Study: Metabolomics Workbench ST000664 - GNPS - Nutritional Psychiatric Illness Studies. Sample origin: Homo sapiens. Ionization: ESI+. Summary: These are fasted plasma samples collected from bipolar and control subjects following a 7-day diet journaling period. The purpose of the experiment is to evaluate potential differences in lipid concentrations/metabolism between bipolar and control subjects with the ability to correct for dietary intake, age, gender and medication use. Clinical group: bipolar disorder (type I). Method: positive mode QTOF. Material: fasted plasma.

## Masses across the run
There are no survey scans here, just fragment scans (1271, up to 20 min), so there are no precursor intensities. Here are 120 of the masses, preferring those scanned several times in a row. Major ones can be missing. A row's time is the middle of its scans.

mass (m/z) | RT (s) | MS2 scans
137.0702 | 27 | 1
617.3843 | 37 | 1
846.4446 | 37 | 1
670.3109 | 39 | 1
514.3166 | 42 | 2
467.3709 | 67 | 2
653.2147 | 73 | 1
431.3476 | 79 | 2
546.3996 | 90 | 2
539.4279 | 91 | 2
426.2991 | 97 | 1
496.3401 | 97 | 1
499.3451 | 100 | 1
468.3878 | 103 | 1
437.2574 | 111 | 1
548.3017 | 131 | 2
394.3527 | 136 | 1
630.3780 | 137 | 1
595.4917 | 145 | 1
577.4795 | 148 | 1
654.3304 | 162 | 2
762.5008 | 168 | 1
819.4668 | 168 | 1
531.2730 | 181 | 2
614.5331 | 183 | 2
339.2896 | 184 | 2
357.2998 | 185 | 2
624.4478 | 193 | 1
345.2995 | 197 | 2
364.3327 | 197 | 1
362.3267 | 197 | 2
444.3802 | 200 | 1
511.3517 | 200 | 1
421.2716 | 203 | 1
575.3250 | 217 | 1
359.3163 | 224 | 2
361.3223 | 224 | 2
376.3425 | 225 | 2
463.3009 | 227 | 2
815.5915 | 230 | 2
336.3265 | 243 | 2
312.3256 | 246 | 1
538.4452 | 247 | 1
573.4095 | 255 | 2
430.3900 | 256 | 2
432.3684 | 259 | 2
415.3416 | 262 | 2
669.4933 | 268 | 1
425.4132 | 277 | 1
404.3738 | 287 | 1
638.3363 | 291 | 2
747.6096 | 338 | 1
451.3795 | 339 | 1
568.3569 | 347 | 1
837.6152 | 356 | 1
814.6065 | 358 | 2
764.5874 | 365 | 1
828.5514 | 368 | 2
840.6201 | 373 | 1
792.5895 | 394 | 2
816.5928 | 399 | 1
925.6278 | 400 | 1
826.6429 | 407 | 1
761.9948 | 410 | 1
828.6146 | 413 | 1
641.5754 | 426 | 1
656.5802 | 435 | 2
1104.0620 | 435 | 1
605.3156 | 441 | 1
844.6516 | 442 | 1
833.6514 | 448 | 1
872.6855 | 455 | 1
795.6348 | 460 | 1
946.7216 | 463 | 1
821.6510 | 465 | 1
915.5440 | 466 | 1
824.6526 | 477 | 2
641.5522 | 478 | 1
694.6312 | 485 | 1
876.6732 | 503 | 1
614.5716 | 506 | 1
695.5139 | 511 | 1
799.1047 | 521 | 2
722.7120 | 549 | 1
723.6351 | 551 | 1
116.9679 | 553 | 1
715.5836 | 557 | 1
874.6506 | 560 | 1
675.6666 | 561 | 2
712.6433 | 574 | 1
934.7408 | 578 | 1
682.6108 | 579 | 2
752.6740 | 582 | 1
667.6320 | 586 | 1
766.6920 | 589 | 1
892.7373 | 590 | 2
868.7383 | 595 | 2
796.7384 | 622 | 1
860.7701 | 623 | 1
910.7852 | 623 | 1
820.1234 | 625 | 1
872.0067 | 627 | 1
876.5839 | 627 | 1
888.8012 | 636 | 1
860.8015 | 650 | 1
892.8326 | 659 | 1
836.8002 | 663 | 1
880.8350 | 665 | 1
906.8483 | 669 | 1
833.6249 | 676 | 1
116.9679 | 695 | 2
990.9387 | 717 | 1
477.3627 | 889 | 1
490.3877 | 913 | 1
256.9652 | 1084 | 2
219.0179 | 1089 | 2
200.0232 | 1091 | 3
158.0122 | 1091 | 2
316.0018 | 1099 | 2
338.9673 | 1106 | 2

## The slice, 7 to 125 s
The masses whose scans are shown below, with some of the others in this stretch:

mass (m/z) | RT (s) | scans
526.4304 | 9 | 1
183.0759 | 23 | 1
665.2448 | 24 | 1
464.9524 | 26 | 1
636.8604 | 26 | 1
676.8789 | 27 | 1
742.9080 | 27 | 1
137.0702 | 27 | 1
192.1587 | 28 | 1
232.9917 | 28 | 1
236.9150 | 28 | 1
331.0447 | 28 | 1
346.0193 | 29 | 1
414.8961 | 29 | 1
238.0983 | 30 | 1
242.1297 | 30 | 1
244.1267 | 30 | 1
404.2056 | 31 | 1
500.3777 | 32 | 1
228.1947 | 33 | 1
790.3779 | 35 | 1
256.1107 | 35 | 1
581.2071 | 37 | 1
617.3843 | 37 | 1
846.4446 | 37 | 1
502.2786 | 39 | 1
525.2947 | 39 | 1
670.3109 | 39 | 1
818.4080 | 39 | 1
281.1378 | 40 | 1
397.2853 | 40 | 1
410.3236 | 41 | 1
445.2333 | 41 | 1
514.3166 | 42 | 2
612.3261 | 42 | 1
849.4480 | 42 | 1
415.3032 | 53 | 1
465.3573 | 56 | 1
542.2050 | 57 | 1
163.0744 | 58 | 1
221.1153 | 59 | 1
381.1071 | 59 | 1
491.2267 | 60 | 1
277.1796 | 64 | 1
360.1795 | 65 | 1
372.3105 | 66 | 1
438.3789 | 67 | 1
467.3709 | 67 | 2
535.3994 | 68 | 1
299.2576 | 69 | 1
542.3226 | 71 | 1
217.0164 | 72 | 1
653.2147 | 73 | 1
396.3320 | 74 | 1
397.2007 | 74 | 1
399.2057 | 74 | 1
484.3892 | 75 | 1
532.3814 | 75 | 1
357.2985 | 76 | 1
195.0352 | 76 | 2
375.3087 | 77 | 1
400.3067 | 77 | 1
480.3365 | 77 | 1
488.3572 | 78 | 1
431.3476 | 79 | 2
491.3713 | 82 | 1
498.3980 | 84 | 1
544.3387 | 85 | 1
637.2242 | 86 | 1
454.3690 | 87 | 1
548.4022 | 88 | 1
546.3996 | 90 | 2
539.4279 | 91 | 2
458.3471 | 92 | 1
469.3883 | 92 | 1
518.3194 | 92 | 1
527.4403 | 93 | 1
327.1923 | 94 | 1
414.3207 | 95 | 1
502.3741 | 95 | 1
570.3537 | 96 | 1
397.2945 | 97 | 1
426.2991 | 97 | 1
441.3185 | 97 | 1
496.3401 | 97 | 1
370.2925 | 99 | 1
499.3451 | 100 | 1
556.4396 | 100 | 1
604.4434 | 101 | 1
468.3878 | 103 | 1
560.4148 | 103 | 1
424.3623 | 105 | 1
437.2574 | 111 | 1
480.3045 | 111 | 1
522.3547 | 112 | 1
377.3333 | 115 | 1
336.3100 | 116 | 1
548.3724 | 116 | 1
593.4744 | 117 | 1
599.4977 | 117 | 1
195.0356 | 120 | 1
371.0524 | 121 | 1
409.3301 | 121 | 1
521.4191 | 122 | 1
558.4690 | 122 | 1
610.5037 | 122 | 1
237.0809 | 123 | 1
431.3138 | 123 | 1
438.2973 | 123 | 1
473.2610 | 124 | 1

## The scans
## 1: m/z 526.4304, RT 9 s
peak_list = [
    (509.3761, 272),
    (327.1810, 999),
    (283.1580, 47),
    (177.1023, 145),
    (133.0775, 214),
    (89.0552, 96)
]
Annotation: Ion formula probably C27H60NO8+. This scan alone may not settle the call.

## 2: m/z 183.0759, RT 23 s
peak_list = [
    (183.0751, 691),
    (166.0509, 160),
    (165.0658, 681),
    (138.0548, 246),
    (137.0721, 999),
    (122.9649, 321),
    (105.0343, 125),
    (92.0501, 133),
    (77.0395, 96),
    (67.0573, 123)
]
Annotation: Precursor loses NH3 to 166.0509, H2O to 165.0658, CH3NO to 138.0548. Low-mass fragments fit 92.0501 C6H6N+, 77.0395 C6H5+.

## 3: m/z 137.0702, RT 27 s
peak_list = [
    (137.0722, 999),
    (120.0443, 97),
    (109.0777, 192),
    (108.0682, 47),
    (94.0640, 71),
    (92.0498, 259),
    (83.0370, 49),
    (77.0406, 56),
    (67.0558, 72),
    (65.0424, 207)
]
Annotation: Ion formula probably C7H9N2O+. This spectrum alone may not be enough to confirm it.

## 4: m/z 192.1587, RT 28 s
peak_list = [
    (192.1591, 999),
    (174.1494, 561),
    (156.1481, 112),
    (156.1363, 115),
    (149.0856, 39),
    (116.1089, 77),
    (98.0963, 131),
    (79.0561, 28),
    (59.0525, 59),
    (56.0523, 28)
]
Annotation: Neutral formula C9H21NO3 ([M+H]+); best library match Triisopropanolamine, SMILES CC(O)CN(CC(C)O)CC(C)O.
Peak formulas, by exact mass:
  m/z 192.1591 C9H22NO3+ (precursor)
  m/z 174.1494 C9H20NO2+
  m/z 98.0963 C6H12N+

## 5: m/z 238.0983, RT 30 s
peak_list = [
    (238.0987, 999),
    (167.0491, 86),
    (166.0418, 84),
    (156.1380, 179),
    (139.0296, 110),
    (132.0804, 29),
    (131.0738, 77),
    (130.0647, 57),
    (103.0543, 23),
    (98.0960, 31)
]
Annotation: Ion formula probably C13H17ClNO+.
Peak formulas, by exact mass:
  m/z 238.0987 C13H17ClNO+ (precursor)
  m/z 167.0491 C9H10ClN+•
  m/z 166.0418 C9H9ClN+
  m/z 132.0804 C9H10N+
  m/z 131.0738 C9H9N+•
  m/z 130.0647 C9H8N+
  m/z 103.0543 C8H7+
  m/z 98.0960 C6H12N+

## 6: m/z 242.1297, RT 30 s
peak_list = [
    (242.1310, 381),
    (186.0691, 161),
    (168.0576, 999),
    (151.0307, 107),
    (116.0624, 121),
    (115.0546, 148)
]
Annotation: Neutral formula C13H20ClNO ([M+H]+); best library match threo-Dihydrobupropion, SMILES CC(NC(C)(C)C)C(O)c1cccc(Cl)c1. (Benzene and substituted derivatives).
Peak formulas, by exact mass:
  m/z 242.1310 C13H21ClNO+ (precursor)
  m/z 186.0691 C9H13ClNO+
  m/z 168.0576 C9H11ClN+
  m/z 116.0624 C9H8+•
  m/z 115.0546 C9H7+

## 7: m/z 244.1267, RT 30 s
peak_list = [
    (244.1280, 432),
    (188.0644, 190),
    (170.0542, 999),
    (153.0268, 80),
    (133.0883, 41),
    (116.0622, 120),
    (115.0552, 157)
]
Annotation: Precursor loses C4H8 to 188.0644.

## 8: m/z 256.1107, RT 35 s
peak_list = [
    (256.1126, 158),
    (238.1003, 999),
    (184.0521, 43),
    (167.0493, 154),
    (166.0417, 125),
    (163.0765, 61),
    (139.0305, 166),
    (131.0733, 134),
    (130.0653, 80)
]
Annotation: Level 2: Radafaxine | C13H18ClNO2 | [M+H]+ | C1(O)(c2cccc(Cl)c2)OCC(C)(C)NC1C The isomer hydroxybupropion (CC(NC(C)(C)CO)C(=O)c1cccc(Cl)c1) fits about as well.
Peak formulas, by exact mass:
  m/z 256.1126 C13H19ClNO2+ (precursor)
  m/z 238.1003 C13H17ClNO+
  m/z 184.0521 C9H11ClNO+
  m/z 167.0493 C9H10ClN+•
  m/z 166.0417 C9H9ClN+
  m/z 139.0305 C8H8Cl+
  m/z 131.0733 C9H9N+•
  m/z 130.0653 C9H8N+

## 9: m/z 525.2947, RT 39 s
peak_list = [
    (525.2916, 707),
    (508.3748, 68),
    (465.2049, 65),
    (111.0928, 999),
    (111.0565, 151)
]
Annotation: Low-mass fragments fit 111.0928 C6H11N2+, 111.0565 C5H7N2O+.

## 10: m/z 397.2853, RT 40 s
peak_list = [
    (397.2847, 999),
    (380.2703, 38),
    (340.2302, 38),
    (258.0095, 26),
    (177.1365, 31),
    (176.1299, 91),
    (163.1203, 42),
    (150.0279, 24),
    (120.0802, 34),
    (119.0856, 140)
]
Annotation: Ion formula probably C25H37N2O2+.

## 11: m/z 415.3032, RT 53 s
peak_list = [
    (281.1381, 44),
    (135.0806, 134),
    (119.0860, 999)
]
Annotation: Low-mass fragments fit 119.0860 C9H11+. Ranked ion formulas (unconfirmed): C23H43O6+ 0.36.

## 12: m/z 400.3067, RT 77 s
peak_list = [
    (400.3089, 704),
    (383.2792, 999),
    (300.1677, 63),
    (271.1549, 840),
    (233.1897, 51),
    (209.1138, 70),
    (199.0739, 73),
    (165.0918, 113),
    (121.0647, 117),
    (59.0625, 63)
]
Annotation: [M+NH4]+ of C22H38O5; best candidate, uncertain: Triton X-45(n=4), CC(C)(C)CC(C)(C)c1ccc(OCCOCCOCCOCCO)cc1. Likely class: Benzene and substituted derivatives.
Peak formulas, by exact mass:
  m/z 400.3089 C22H42NO5+ (precursor)
  m/z 383.2792 C22H39O5+
  m/z 271.1549 C14H23O5+
  m/z 165.0918 C10H13O2+
  m/z 121.0647 C8H9O+
Ranked candidates for C22H38O5 [M+NH4]+:
  Triton X-45(n=4), CC(C)(C)CC(C)(C)c1ccc(OCCOCCOCCOCCO)cc1 0.66
  CCCCCC(C)(C)c1ccc(OCCOCCOCCOCCO)cc1 0.03
  something else 0.31

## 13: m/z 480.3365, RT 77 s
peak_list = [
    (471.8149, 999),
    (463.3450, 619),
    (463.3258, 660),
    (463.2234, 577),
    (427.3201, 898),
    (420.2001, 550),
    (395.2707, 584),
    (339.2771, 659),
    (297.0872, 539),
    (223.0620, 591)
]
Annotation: Unknown.

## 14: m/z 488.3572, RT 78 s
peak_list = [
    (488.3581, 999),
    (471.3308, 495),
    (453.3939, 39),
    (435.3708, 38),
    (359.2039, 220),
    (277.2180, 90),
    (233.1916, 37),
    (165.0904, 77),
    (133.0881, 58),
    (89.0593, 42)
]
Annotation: Likely formula C26H46O7 ([M+NH4]+, ion C26H50NO7+). This scan alone may not settle the call.
Peak formulas, by exact mass:
  m/z 488.3581 C26H50NO7+ (precursor)
  m/z 471.3308 C26H47O7+
  m/z 233.1916 C16H25O+
  m/z 165.0904 C10H13O2+
Ranked candidates for C26H46O7 [M+NH4]+:
  CC(C)(C)CC(C)(C)c1ccc(OCCOCCOCCOCCOCCOCCO)cc1 0.47
  something else 0.53

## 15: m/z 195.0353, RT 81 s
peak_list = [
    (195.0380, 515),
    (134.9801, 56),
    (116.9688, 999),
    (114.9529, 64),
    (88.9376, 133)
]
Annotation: Likely inorganic or metal-containing ion.

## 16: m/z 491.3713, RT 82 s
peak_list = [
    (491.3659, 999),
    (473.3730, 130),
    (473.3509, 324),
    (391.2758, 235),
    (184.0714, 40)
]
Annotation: Ion formula probably C30H51O5+. This scan alone may not settle the call.

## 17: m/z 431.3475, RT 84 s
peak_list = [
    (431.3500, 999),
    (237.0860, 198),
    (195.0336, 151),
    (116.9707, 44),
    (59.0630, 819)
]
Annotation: Ion formula probably C23H47N2O5+. Another ion of the same compound would help confirm this.

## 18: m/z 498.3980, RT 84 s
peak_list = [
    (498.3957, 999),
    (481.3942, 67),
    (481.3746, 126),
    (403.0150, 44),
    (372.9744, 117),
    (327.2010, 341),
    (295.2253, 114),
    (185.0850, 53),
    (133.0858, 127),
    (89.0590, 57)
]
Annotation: Precursor loses NH3 to 481.3746. Low-mass fragments fit 89.0590 C4H9O2+. Possible markers: 89.0590 (polyethylene glycol unit).

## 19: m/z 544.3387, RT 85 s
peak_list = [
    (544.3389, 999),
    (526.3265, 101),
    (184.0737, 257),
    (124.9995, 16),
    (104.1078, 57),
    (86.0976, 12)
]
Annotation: Likely formula C28H50NO7P ([M+H]+, ion C28H51NO7P+). Likely class: Glycerophospholipids.
Peak formulas, by exact mass:
  m/z 544.3389 C28H51NO7P+ (precursor)
  m/z 526.3265 C28H49NO6P+
  m/z 184.0737 C5H15NO4P+
  m/z 124.9995 C2H6O4P+
  m/z 104.1078 C5H14NO+
  m/z 86.0976 C5H12N+

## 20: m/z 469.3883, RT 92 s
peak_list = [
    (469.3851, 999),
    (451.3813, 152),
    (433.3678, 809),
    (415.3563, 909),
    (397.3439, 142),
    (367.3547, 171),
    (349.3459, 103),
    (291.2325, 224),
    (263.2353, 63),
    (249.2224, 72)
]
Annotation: Precursor loses 2 H2O to 433.3678, 3 H2O to 415.3563.

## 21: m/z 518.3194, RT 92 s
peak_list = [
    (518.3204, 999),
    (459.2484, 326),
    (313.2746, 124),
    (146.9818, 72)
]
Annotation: A weak lead: LPC 16:0, C24H50NO7P, [M+Na]+.
Peak formulas, by exact mass:
  m/z 518.3204 C24H50NNaO7P+ (precursor)
  m/z 459.2484 C21H41NaO7P+
  m/z 313.2746 C19H37O3+
  m/z 146.9818 C2H5NaO4P+

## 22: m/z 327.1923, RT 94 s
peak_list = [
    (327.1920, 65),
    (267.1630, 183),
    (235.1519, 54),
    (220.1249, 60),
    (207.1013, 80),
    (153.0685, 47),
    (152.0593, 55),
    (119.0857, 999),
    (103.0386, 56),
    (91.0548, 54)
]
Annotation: Ion formula probably C21H27O3+.
Peak formulas, by exact mass:
  m/z 207.1013 C12H15O3+
  m/z 119.0857 C9H11+
  m/z 103.0386 C4H7O3+
  m/z 91.0548 C7H7+

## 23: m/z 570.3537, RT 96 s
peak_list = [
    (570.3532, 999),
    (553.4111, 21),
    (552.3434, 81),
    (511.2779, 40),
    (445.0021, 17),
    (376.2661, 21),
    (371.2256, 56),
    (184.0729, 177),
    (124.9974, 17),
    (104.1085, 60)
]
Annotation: Likely formula C30H52NO7P ([M+H]+, ion C30H53NO7P+). This scan alone may not settle the call.
Peak formulas, by exact mass:
  m/z 570.3532 C30H53NO7P+ (precursor)
  m/z 552.3434 C30H51NO6P+
  m/z 184.0729 C5H15NO4P+

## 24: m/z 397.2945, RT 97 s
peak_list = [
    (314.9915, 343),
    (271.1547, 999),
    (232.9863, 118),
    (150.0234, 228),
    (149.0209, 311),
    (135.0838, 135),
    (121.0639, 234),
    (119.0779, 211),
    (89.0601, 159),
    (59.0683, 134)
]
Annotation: Low-mass fragments fit 89.0601 C4H9O2+. Possible markers: 89.0601 (polyethylene glycol unit).

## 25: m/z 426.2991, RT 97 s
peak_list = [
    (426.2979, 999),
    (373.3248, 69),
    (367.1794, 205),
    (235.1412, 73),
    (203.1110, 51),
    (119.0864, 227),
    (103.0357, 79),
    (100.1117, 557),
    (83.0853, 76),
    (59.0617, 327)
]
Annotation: Ion formula probably C27H40NO3+. This scan alone may not settle the call.
Peak formulas, by exact mass:
  m/z 426.2979 C27H40NO3+ (precursor)
  m/z 119.0864 C9H11+
  m/z 100.1117 C6H14N+
  m/z 83.0853 C6H11+

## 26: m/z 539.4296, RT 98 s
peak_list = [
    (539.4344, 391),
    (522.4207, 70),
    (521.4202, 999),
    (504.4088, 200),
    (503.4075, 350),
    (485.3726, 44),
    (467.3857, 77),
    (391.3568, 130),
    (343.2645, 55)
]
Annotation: Precursor loses H2O to 521.4202, 2 H2O to 503.4075.

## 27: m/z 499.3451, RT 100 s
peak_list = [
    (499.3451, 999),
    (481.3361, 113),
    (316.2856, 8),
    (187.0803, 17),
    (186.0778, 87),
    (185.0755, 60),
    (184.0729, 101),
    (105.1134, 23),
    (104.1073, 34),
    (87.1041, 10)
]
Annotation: Precursor loses H2O to 481.3361. Low-mass fragments fit 105.1134 C3H13N4+, 104.1073 C5H14NO+. Possible markers: 104.1073 (choline).

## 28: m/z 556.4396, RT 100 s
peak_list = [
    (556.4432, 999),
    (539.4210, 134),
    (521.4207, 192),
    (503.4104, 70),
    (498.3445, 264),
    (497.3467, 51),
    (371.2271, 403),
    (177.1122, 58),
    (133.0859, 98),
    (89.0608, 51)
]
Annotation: [M+NH4]+ of C28H58O9; a weak lead is Octaethylene glycol monododecyl ether, CCCCCCCCCCCCOCCOCCOCCOCCOCCOCCOCCOCCO or something close to it.

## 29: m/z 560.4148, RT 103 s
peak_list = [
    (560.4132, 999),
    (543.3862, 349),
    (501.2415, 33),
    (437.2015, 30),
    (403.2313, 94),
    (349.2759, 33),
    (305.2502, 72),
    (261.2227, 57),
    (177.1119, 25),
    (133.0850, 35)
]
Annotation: Ion formula probably C30H58NO8+. This spectrum alone may not be enough to confirm it.

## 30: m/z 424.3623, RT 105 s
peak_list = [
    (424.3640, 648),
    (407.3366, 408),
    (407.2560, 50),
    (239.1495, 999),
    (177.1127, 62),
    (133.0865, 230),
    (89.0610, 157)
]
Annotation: [M+NH4]+ of C22H46O6; probably Laureth-5, CCCCCCCCCCCCOCCOCCOCCOCCOCCO or a near isomer. Likely class: Organooxygen compounds.
Peak formulas, by exact mass:
  m/z 424.3640 C22H50NO6+ (precursor)
  m/z 407.3366 C22H47O6+
  m/z 239.1495 C10H23O6+

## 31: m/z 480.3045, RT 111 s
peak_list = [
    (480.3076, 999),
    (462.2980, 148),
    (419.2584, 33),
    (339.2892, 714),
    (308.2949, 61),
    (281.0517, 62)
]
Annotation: Likely formula C23H46NO7P ([M+H]+, ion C23H47NO7P+).
Peak formulas, by exact mass:
  m/z 480.3076 C23H47NO7P+ (precursor)
  m/z 462.2980 C23H45NO6P+
  m/z 419.2584 C21H40O6P+
  m/z 339.2892 C21H39O3+
  m/z 308.2949 C20H38NO+

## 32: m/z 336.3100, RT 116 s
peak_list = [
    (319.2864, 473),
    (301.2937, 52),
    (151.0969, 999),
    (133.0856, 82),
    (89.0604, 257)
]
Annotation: [M+NH4]+ of C18H38O4; probably Triethylene Glycol Monododecyl Ether, CCCCCCCCCCCCOCCOCCOCCO or a near isomer.
Peak formulas, by exact mass:
  m/z 319.2864 C18H39O4+
  m/z 151.0969 C6H15O4+

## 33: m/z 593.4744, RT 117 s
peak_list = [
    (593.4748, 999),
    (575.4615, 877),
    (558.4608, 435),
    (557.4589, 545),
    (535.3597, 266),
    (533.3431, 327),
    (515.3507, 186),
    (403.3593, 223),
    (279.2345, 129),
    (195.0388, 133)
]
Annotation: Ion formula probably C36H65O6+. This scan alone may not settle the call.

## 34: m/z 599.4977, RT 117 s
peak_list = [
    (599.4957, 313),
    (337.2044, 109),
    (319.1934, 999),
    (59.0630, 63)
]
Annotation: Ion formula probably C34H67N2O6+. Another ion of the same compound would help confirm this.

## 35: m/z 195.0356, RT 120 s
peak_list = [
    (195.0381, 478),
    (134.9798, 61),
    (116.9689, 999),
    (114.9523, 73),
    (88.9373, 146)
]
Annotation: Likely inorganic or metal-containing ion.

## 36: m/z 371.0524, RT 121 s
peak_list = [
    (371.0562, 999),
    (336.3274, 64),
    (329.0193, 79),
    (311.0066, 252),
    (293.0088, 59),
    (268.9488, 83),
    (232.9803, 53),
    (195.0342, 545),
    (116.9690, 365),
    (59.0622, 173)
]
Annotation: Likely metal adduct ion. This scan alone may not settle the call.

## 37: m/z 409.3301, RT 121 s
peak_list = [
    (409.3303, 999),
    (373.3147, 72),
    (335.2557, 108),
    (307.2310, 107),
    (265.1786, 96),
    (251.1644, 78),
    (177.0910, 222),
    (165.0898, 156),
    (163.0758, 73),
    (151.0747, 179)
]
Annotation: Ion formula probably C25H45O4+. This scan alone may not settle the call.

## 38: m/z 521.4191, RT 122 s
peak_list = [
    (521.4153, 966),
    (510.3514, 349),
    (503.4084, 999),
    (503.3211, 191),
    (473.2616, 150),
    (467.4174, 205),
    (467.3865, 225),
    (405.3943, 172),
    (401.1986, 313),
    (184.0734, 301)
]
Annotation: Precursor loses H2O to 503.4084, 3 H2O to 467.3865.

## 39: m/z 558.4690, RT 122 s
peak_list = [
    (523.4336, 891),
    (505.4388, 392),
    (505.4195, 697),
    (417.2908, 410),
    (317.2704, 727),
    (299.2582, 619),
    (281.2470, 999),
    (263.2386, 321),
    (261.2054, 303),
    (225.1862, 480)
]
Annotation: Ion formula probably C32H64NO6+.
Peak formulas, by exact mass:
  m/z 523.4336 C32H59O5+
  m/z 317.2704 C18H37O4+
  m/z 299.2582 C18H35O3+
  m/z 281.2470 C18H33O2+
  m/z 263.2386 C18H31O+
  m/z 261.2054 C14H29O4+
  m/z 225.1862 C14H25O2+

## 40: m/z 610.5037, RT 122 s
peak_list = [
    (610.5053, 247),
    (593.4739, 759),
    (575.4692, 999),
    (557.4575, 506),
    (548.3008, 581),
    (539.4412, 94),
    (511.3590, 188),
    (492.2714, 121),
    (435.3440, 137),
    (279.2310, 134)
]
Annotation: Ion formula probably C36H68NO6+. Another ion of the same compound would help confirm this.

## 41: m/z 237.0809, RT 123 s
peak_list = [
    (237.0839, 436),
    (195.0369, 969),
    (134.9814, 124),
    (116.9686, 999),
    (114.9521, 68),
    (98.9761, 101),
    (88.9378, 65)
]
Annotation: Likely inorganic or metal-containing ion.

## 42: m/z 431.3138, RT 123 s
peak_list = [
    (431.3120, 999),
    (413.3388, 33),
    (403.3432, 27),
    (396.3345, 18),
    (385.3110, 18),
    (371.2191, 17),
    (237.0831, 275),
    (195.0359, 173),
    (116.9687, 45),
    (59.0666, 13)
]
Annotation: Ion formula probably C25H44NaO4+. Another ion of the same compound would help confirm this.

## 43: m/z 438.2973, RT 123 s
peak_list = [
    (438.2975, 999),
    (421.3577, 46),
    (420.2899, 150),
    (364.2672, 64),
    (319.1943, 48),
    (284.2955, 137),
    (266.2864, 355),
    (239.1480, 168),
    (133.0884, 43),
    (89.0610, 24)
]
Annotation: Probably LPE O-16:1, C21H44NO6P, as [M+H]+.
Peak formulas, by exact mass:
  m/z 438.2975 C21H45NO6P+ (precursor)
  m/z 420.2899 C21H43NO5P+
  m/z 284.2955 C18H38NO+
  m/z 266.2864 C18H36N+

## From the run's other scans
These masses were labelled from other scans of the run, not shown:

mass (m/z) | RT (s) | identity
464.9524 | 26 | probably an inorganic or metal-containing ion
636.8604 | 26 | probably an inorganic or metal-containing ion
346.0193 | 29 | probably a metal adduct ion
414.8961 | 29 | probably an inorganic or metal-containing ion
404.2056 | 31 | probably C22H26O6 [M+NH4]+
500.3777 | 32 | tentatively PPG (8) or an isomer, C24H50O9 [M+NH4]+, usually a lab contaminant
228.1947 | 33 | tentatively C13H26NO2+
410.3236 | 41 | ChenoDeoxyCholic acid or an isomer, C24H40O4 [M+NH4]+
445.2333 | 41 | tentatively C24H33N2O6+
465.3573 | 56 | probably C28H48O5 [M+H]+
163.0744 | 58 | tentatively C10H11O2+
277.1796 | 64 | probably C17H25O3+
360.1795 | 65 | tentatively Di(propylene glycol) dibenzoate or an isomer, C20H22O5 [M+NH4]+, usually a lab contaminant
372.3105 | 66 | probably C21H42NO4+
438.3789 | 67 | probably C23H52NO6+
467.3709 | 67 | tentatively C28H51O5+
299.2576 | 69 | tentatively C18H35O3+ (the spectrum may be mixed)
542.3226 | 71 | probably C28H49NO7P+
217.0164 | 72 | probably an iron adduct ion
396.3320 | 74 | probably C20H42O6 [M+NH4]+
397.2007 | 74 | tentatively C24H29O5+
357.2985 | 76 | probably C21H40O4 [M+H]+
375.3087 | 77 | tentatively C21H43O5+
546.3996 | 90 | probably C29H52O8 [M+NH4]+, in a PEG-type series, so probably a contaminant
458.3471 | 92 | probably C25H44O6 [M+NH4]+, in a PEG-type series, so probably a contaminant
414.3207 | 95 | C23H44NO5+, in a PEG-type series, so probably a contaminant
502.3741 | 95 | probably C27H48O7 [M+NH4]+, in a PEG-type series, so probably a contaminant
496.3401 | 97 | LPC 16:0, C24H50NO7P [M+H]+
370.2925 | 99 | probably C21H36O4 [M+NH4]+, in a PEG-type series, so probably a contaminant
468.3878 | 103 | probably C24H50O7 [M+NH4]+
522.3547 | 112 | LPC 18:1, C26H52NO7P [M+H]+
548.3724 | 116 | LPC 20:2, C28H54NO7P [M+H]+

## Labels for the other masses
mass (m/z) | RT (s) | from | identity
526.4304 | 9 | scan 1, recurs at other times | tentatively C27H60NO8+ (perhaps background, or a peak's tail)
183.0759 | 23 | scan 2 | unlabelled
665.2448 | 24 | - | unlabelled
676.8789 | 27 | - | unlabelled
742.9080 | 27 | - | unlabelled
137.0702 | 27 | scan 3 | tentatively C7H9N2O+
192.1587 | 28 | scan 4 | putatively Triisopropanolamine, C9H21NO3 [M+H]+, usually a lab contaminant
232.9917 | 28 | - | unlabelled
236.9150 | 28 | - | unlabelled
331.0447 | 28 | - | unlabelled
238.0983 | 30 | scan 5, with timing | probably [M+H-H2O]+ of the molecule that gives 256.1107 (putatively Radafaxine or an isomer)
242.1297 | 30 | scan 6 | putatively threo-Dihydrobupropion, C13H20ClNO [M+H]+
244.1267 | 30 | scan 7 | unlabelled
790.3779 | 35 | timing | probably [2M+NH4]+ of the molecule that gives 404.2056 (C22H26O6)
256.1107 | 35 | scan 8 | putatively Radafaxine or an isomer, C13H18ClNO2 [M+H]+
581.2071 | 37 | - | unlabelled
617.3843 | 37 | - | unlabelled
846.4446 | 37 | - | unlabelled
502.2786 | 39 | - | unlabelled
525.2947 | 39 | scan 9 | unlabelled
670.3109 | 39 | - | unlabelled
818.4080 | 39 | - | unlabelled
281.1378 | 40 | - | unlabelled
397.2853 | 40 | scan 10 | tentatively C25H37N2O2+
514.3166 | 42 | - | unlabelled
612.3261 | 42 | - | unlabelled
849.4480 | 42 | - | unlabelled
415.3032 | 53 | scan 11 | unlabelled
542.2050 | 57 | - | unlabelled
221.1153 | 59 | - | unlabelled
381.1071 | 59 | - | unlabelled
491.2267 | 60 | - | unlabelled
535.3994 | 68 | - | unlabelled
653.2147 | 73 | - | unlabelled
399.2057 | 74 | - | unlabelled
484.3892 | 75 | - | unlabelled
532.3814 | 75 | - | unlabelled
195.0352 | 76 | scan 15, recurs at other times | probably an inorganic or metal-containing ion (perhaps background, or a peak's tail)
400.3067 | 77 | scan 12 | tentatively Triton X-45(n=4), C22H38O5 [M+NH4]+, usually a lab contaminant
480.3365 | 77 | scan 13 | unlabelled
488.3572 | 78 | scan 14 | probably C26H46O7 [M+NH4]+
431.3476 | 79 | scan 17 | tentatively C23H47N2O5+
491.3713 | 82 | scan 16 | tentatively C30H51O5+
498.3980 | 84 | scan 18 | unlabelled
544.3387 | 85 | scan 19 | probably C28H50NO7P [M+H]+
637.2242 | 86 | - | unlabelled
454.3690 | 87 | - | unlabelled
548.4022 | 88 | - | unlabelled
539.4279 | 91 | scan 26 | unlabelled
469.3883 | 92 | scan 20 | unlabelled
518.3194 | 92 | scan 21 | tentatively LPC 16:0, C24H50NO7P [M+Na]+
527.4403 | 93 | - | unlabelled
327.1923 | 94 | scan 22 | tentatively C21H27O3+
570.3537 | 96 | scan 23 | probably C30H52NO7P [M+H]+
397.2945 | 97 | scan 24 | unlabelled
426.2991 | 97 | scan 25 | tentatively C27H40NO3+
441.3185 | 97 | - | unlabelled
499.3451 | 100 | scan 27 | unlabelled
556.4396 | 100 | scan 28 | tentatively Octaethylene glycol monododecyl ether or an isomer, C28H58O9 [M+NH4]+, usually a lab contaminant
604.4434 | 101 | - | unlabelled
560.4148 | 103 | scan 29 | tentatively C30H58NO8+
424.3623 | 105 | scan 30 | likely Laureth-5 or an isomer, C22H46O6 [M+NH4]+, usually a lab contaminant
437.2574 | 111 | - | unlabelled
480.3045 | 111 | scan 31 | probably C23H46NO7P [M+H]+
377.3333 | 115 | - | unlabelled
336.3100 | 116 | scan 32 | likely Triethylene Glycol Monododecyl Ether or an isomer, C18H38O4 [M+NH4]+, usually a lab contaminant
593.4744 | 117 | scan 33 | tentatively C36H65O6+
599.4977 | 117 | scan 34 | tentatively C34H67N2O6+
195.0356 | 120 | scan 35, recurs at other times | probably an inorganic or metal-containing ion (perhaps background, or a peak's tail)
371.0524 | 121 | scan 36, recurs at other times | probably a metal adduct ion (perhaps background, or a peak's tail)
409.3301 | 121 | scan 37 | tentatively C25H45O4+
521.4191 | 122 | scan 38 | unlabelled
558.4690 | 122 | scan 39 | tentatively C32H64NO6+
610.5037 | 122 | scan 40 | tentatively C36H68NO6+
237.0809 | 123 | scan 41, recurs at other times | probably an inorganic or metal-containing ion (perhaps background, or a peak's tail)
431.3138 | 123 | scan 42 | tentatively C25H44NaO4+
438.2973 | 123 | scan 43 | likely LPE O-16:1, C21H44NO6P [M+H]+
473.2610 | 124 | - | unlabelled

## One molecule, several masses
- At 31 s, 2 masses probably come from one molecule, C22H26O6: 404.2056 [M+NH4]+ and 790.3779 [2M+NH4]+.
- At 35 s, 2 masses probably come from one molecule, putatively Radafaxine or an isomer (C13H18ClNO2): 256.1107 [M+H]+ and 238.0983 [M+H-H2O]+.